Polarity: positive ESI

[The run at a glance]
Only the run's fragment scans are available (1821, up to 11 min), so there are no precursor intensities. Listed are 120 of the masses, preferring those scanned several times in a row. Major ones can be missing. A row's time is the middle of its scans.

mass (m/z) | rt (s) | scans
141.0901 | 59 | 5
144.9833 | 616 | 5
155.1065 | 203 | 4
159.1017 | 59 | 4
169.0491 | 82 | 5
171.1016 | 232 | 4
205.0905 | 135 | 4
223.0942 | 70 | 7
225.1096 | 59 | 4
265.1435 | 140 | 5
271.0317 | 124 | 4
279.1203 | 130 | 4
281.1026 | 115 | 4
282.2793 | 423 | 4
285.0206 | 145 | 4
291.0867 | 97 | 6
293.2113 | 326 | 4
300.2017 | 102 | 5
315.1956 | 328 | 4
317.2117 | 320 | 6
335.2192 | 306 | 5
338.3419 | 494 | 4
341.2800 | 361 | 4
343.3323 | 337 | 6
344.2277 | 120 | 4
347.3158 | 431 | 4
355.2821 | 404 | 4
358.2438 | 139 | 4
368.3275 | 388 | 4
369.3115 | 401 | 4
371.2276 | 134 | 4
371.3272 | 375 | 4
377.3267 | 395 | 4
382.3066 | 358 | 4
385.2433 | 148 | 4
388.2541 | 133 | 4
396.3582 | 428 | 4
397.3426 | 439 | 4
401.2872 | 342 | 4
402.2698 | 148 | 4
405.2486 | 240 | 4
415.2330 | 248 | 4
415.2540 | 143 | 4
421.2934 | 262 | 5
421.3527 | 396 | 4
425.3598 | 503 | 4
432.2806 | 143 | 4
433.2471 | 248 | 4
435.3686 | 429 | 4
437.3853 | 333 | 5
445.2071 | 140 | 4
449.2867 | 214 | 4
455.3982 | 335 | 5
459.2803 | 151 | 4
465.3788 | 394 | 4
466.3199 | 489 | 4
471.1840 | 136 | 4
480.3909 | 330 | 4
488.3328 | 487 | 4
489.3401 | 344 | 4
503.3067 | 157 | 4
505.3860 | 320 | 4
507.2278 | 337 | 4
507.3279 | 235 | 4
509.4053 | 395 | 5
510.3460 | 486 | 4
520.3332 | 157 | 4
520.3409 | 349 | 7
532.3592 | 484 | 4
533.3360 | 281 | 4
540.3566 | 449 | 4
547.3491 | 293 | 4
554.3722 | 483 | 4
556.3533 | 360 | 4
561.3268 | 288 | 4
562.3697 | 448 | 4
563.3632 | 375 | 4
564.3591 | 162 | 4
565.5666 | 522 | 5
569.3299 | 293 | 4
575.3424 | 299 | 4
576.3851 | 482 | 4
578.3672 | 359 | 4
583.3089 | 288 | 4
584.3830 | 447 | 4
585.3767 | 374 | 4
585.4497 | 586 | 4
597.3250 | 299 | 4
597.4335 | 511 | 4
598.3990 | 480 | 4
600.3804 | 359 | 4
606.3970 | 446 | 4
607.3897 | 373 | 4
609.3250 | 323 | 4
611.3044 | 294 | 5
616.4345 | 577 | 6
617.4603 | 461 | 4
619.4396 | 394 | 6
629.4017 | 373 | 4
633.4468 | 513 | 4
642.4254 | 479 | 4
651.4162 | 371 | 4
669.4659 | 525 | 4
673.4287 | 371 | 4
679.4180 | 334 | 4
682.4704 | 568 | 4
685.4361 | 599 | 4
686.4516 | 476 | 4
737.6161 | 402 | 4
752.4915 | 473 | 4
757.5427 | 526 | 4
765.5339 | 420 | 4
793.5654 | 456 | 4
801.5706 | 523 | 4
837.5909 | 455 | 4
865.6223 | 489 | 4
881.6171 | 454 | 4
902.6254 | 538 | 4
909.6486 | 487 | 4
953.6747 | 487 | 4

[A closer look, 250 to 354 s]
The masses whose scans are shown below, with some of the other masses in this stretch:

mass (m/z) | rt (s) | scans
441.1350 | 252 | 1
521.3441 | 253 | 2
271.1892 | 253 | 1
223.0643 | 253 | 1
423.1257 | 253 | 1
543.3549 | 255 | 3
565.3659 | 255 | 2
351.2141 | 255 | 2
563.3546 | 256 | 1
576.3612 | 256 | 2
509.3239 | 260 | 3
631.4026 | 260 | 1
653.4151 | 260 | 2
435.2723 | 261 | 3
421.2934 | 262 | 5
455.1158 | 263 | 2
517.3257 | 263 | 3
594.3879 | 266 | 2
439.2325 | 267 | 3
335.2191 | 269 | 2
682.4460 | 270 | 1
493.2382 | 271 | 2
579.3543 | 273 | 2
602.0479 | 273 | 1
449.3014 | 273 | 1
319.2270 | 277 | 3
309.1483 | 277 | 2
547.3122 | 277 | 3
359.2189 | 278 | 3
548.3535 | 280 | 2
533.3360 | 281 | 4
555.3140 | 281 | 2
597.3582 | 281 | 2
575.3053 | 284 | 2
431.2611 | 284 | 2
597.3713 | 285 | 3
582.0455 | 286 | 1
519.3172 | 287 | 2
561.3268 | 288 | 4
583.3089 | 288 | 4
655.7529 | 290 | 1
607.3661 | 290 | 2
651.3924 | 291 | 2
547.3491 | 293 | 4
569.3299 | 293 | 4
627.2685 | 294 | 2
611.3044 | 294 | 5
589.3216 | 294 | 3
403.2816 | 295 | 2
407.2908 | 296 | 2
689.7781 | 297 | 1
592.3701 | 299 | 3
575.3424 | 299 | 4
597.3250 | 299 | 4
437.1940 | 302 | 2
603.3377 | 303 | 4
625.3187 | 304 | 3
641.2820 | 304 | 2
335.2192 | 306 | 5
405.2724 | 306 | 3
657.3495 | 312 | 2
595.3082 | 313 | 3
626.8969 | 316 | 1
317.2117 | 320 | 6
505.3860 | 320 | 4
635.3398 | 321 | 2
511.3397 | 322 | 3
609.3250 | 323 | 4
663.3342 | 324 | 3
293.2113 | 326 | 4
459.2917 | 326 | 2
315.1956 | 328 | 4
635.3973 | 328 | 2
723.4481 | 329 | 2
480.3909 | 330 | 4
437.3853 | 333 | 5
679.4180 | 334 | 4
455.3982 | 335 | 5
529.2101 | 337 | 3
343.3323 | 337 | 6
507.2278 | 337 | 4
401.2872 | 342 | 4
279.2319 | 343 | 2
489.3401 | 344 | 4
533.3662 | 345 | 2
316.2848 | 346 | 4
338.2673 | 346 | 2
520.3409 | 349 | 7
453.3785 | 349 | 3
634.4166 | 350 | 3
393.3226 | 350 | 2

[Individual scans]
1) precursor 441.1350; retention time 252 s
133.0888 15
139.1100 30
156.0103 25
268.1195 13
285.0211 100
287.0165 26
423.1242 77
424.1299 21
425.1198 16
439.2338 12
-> Ion formula probably C19H26ClN4O4S+. Confidence 0.61.
Fragment ions: m/z 423.1242 C19H24ClN4O3S+; m/z 285.0211 C10H10ClN4O2S+; m/z 156.0103 C6H6NO2S+

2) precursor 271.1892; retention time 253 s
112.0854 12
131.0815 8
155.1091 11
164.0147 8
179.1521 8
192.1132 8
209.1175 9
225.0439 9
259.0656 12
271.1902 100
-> Ion formula probably C15H27O4+. This ion alone may not settle the call.

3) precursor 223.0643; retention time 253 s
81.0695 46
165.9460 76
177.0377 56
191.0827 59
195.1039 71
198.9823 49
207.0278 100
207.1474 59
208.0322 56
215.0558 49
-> Reads as siloxane background ion. A better scan would help confirm this. Confidence 0.93.

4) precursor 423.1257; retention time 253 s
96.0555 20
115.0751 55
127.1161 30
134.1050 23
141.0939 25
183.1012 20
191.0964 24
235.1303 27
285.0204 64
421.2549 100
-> Small ions: 115.0751 C6H11O2+, 96.0555 C4H6N3+.

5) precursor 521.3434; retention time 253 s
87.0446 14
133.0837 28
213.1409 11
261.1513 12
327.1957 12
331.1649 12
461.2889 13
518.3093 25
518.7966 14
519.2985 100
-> Small ions: 87.0446 C4H7O2+.

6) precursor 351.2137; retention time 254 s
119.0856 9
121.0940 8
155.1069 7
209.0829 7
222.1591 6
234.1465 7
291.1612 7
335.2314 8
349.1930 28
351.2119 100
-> Ion formula probably C18H32NaO5+. A better scan would help confirm this.

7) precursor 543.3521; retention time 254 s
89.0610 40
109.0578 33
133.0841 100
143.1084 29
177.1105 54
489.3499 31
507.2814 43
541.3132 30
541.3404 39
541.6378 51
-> Ion formula probably C29H51O9+. This spectrum alone may not be enough to confirm it.

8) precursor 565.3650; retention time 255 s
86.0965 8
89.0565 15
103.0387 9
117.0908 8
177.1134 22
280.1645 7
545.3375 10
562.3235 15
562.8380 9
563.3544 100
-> Small ions: 117.0908 C6H13O2+, 103.0387 C4H7O3+, 86.0965 C5H12N+.

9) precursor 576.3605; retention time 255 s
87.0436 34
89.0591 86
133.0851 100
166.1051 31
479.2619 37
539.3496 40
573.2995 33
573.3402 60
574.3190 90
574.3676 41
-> Small ions: 89.0591 C4H9O2+, 87.0436 C4H7O2+.

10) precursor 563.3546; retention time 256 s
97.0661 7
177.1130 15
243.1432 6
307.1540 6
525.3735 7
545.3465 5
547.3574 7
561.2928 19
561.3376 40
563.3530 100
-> Ion formula probably C30H52NaO8+. A better scan would help confirm this.

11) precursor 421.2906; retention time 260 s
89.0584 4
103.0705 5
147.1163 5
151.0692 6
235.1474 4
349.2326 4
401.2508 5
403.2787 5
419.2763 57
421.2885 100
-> Ranked ion formulas (unconfirmed): C20H41N2O7+ 0.54. The first would be C20H40N2O7 as [M+H]+. If C20H41N2O7+: fragment formulas: 403.2787 C20H39N2O6+, 349.2326 C16H33N2O6+, 147.1163 C11H15+.

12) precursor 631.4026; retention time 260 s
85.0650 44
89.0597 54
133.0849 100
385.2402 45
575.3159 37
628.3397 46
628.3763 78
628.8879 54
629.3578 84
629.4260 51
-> Small ions: 89.0597 C4H9O2+, 85.0650 C5H9O+.

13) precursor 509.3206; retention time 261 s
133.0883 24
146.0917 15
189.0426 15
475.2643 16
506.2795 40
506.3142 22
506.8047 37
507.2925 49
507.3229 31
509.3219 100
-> Small ions: 146.0917 C5H12N3O2+.

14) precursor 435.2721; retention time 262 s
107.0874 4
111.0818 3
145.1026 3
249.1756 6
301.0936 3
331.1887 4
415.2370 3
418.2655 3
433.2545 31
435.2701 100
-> Ion formula probably C23H40NaO6+. A better scan would help confirm this.

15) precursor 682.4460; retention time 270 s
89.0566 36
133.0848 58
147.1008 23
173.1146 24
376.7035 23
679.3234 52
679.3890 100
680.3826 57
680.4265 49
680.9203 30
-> No annotation.

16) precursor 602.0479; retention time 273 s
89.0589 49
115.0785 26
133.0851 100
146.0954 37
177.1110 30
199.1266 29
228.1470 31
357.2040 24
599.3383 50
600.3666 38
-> Small ions: 146.0954 C10H12N+, 89.0589 C4H9O2+.

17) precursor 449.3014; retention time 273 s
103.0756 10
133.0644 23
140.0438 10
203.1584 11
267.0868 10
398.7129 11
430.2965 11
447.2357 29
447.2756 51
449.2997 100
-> Small ions: 103.0756 C5H11O2+.

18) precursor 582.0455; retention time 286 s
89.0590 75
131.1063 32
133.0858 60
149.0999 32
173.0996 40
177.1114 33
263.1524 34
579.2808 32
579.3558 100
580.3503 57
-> Small ions: 131.1063 C7H15O2+, 89.0590 C4H9O2+.

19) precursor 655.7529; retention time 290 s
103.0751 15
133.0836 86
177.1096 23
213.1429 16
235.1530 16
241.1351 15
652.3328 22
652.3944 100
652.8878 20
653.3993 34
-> Small ions: 103.0751 C5H11O2+.

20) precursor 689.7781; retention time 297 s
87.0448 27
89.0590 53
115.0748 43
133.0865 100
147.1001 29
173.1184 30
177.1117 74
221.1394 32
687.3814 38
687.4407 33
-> Small ions: 89.0590 C4H9O2+.

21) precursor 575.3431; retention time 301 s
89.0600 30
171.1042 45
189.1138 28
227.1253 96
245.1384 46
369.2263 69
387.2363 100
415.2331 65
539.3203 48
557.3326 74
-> Ion C29H51O11+, likely [M+H]+ of C29H50O11; structure open. Confidence 0.91. Class: Glycerolipids.
Fragment ions: m/z 557.3326 C29H49O10+; m/z 539.3203 C29H47O9+; m/z 415.2331 C21H35O8+; m/z 387.2363 C20H35O7+; m/z 369.2263 C20H33O6+; m/z 245.1384 C12H21O5+; m/z 89.0600 C4H9O2+

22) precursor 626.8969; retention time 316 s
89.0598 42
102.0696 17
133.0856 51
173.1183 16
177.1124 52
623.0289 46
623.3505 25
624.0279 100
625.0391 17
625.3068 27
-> Small ions: 89.0598 C4H9O2+.

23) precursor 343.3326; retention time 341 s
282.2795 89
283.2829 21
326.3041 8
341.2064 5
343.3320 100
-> Composition C20H43N2O2+; not identified further. A better scan would help confirm this. Confidence 0.93.
Fragment ions: m/z 343.3320 C20H43N2O2+ (precursor); m/z 326.3041 C20H40NO2+; m/z 282.2795 C18H36NO+

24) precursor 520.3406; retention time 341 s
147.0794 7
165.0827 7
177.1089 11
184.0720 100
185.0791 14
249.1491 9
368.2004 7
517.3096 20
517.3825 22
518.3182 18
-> Ion formula probably C26H51NO7P+. Confidence 0.89. Class: Glycerophospholipids.
Fragment ions: m/z 249.1491 C15H21O3+; m/z 147.0794 C10H11O+

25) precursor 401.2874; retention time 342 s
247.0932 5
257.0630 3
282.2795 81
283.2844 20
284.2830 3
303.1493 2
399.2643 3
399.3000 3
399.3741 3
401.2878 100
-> Ion formula probably C20H42NaO6+. This ion alone may not settle the call.

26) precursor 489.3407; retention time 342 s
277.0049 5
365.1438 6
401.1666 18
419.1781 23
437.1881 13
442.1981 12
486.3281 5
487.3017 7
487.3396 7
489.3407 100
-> Ion formula probably C24H50NaO8+. This ion alone may not settle the call.

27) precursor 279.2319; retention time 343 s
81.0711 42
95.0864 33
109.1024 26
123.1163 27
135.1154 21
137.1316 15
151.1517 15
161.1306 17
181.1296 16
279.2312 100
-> Composition C18H31O2+; not identified further.

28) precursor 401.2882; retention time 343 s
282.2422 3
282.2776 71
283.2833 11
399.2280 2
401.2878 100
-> Composition C20H42NaO6+; not identified further. This ion alone may not settle the call.

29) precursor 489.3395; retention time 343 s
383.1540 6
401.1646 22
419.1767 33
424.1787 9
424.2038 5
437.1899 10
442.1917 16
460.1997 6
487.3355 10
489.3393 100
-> Composition C24H50NaO8+; not identified further. This ion alone may not settle the call.

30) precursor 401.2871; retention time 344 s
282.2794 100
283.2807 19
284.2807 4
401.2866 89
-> Ion formula probably C20H42NaO6+. This ion alone may not settle the call.

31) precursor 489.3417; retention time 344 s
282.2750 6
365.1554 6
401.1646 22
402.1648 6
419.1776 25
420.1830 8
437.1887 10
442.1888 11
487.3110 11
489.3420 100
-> Unassigned.

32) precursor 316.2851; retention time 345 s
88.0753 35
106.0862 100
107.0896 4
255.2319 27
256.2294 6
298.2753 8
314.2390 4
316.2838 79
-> Ion C18H38NO3+, likely [M+H]+ of C18H37NO3; structure open. A better scan would help confirm this. Confidence 0.87.
Fragment ions: m/z 316.2838 C18H38NO3+ (precursor); m/z 255.2319 C16H31O2+; m/z 106.0862 C4H12NO2+; m/z 88.0753 C4H10NO+
Ranked candidates for C18H37NO3 [M+H]+: N,N-bis(2-hydroxyethyl)tetradecanamide, CCCCCCCCCCCCCC(=O)N(CCO)CCO 0.39; none of these 0.61

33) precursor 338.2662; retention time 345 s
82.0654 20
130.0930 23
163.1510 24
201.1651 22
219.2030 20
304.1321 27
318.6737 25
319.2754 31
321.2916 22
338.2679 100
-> Elutes with scan 32, and the two masses fit one molecule, C18H37NO3, as [M+H]+ there and [M+Na]+ here. So this ion is probably C18H37NNaO3+.

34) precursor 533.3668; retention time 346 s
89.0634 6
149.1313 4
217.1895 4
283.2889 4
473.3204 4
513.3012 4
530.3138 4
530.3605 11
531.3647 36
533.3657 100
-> Ion formula probably C26H54NaO9+. This ion alone may not settle the call.

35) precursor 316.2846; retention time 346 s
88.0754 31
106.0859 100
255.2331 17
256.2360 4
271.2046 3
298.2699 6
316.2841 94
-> Tentatively N,N-bis(2-hydroxyethyl)tetradecanamide, CCCCCCCCCCCCCC(=O)N(CCO)CCO or a related isomer (C18H37NO3, [M+H]+). A better scan would help confirm this. Confidence 0.62.
Fragment ions: m/z 316.2841 C18H38NO3+ (precursor); m/z 106.0859 C4H12NO2+; m/z 88.0754 C4H10NO+

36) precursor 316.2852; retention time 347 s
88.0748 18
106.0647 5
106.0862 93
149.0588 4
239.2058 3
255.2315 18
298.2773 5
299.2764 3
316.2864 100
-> Ranked ion formulas (unconfirmed): C18H38NO3+ 0.90. The first would be C18H37NO3 as [M+H]+. If C18H38NO3+: peaks explained: 255.2315 C16H31O2+, 106.0862 C4H12NO2+, 106.0647 C7H8N+, 88.0748 C4H10NO+.

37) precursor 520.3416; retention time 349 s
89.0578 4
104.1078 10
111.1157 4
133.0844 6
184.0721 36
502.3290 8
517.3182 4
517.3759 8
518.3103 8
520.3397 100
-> lysophosphatidylcholine; LPC 18:2; C26H50NO7P; [M+H]+.
Fragment ions: m/z 520.3397 C26H51NO7P+ (precursor); m/z 502.3290 C26H49NO6P+; m/z 184.0721 C5H15NO4P+; m/z 111.1157 C8H15+

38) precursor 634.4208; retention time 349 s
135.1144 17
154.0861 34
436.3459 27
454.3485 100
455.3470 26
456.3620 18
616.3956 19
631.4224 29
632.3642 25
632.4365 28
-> Small ions: 154.0861 C8H12NO2+.

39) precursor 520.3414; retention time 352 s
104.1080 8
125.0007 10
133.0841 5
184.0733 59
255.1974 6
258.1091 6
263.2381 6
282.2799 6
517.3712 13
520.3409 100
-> Level 3: LPC 18:2 | C26H50NO7P | [M+H]+.
Fragment ions: m/z 520.3409 C26H51NO7P+ (precursor); m/z 282.2799 C18H36NO+; m/z 258.1091 C8H21NO6P+; m/z 255.1974 C18H25N+•; m/z 184.0733 C5H15NO4P+

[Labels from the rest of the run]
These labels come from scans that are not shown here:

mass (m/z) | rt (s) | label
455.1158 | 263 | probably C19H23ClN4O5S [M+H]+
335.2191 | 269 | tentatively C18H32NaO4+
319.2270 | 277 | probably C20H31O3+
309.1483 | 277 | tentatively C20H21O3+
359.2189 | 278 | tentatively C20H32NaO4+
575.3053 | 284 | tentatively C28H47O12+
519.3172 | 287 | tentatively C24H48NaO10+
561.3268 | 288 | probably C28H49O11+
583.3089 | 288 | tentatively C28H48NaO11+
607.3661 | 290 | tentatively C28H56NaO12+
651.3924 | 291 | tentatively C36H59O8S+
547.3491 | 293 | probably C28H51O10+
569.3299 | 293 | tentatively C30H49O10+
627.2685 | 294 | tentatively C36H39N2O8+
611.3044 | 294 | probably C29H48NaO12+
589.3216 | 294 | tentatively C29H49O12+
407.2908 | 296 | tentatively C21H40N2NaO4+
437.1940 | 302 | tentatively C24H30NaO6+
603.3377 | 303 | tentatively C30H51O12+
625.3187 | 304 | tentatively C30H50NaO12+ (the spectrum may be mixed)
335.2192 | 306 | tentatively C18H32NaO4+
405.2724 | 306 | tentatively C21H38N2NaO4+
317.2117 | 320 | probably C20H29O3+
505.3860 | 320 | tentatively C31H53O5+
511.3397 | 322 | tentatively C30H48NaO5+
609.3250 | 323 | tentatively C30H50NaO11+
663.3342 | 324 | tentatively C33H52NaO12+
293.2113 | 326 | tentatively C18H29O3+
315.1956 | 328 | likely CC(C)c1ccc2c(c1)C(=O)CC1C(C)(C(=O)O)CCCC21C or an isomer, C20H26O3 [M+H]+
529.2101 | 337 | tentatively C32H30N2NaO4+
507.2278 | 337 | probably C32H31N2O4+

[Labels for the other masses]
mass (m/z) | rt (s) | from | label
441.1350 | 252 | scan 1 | tentatively C19H26ClN4O4S+
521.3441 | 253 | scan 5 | unassigned
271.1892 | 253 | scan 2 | tentatively C15H27O4+
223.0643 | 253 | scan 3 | probably a siloxane background ion
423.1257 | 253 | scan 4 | unassigned
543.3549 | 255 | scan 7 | tentatively C29H51O9+
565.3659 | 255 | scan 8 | unassigned
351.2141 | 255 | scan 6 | tentatively C18H32NaO5+
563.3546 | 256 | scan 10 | tentatively C30H52NaO8+
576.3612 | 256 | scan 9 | unassigned
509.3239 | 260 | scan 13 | unassigned
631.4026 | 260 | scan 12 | unassigned
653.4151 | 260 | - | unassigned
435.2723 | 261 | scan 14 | tentatively C23H40NaO6+
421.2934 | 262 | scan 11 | unassigned
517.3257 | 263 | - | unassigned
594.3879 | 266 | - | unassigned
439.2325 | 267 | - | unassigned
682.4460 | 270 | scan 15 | unassigned
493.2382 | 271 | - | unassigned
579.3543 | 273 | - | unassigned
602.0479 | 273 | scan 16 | unassigned
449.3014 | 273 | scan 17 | unassigned
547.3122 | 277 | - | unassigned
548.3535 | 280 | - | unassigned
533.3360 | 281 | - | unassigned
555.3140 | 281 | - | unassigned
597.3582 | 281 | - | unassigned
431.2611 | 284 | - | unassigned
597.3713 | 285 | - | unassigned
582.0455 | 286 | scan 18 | unassigned
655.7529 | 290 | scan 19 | unassigned
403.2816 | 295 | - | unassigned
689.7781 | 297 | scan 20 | unassigned
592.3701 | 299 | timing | probably [M+NH4]+ of the molecule that gives 575.3424 (C29H50O11)
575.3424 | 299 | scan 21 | probably C29H50O11 [M+H]+
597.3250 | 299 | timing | probably [M+Na]+ of the molecule that gives 575.3424 (C29H50O11)
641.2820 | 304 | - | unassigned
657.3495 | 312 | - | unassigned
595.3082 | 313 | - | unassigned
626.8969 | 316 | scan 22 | unassigned
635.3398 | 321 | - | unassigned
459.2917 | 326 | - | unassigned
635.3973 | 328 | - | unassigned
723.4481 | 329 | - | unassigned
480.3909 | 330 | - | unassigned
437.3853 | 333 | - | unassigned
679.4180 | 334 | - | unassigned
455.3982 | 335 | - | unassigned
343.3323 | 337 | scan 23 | probably C20H43N2O2+
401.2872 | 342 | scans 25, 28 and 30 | tentatively C20H42NaO6+, in a PEG-type series, so probably a contaminant
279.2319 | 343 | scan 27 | probably C18H31O2+
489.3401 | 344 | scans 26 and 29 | tentatively C24H50NaO8+, in a PEG-type series, so probably a contaminant
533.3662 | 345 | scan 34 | tentatively C26H54NaO9+, in a PEG-type series, so probably a contaminant
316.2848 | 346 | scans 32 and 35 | tentatively N,N-bis(2-hydroxyethyl)tetradecanamide or an isomer, C18H37NO3 [M+H]+, usually a lab contaminant
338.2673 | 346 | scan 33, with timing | probably [M+Na]+ of the molecule that gives 316.2848 (tentatively N,N-bis(2-hydroxyethyl)tetradecanamide or an isomer), usually a lab contaminant
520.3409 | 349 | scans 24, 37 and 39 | LPC 18:2, C26H50NO7P [M+H]+
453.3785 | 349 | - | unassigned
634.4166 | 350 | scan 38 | unassigned
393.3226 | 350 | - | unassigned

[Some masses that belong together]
- At 299 s, 3 masses probably come from one molecule, C29H50O11: 575.3424 [M+H]+, 597.3250 [M+Na]+ and 592.3701 [M+NH4]+.
- At 346 s, 2 masses probably come from one molecule, tentatively N,N-bis(2-hydroxyethyl)tetradecanamide or an isomer (C18H37NO3), usually a lab contaminant: 316.2848 [M+H]+ and 338.2673 [M+Na]+.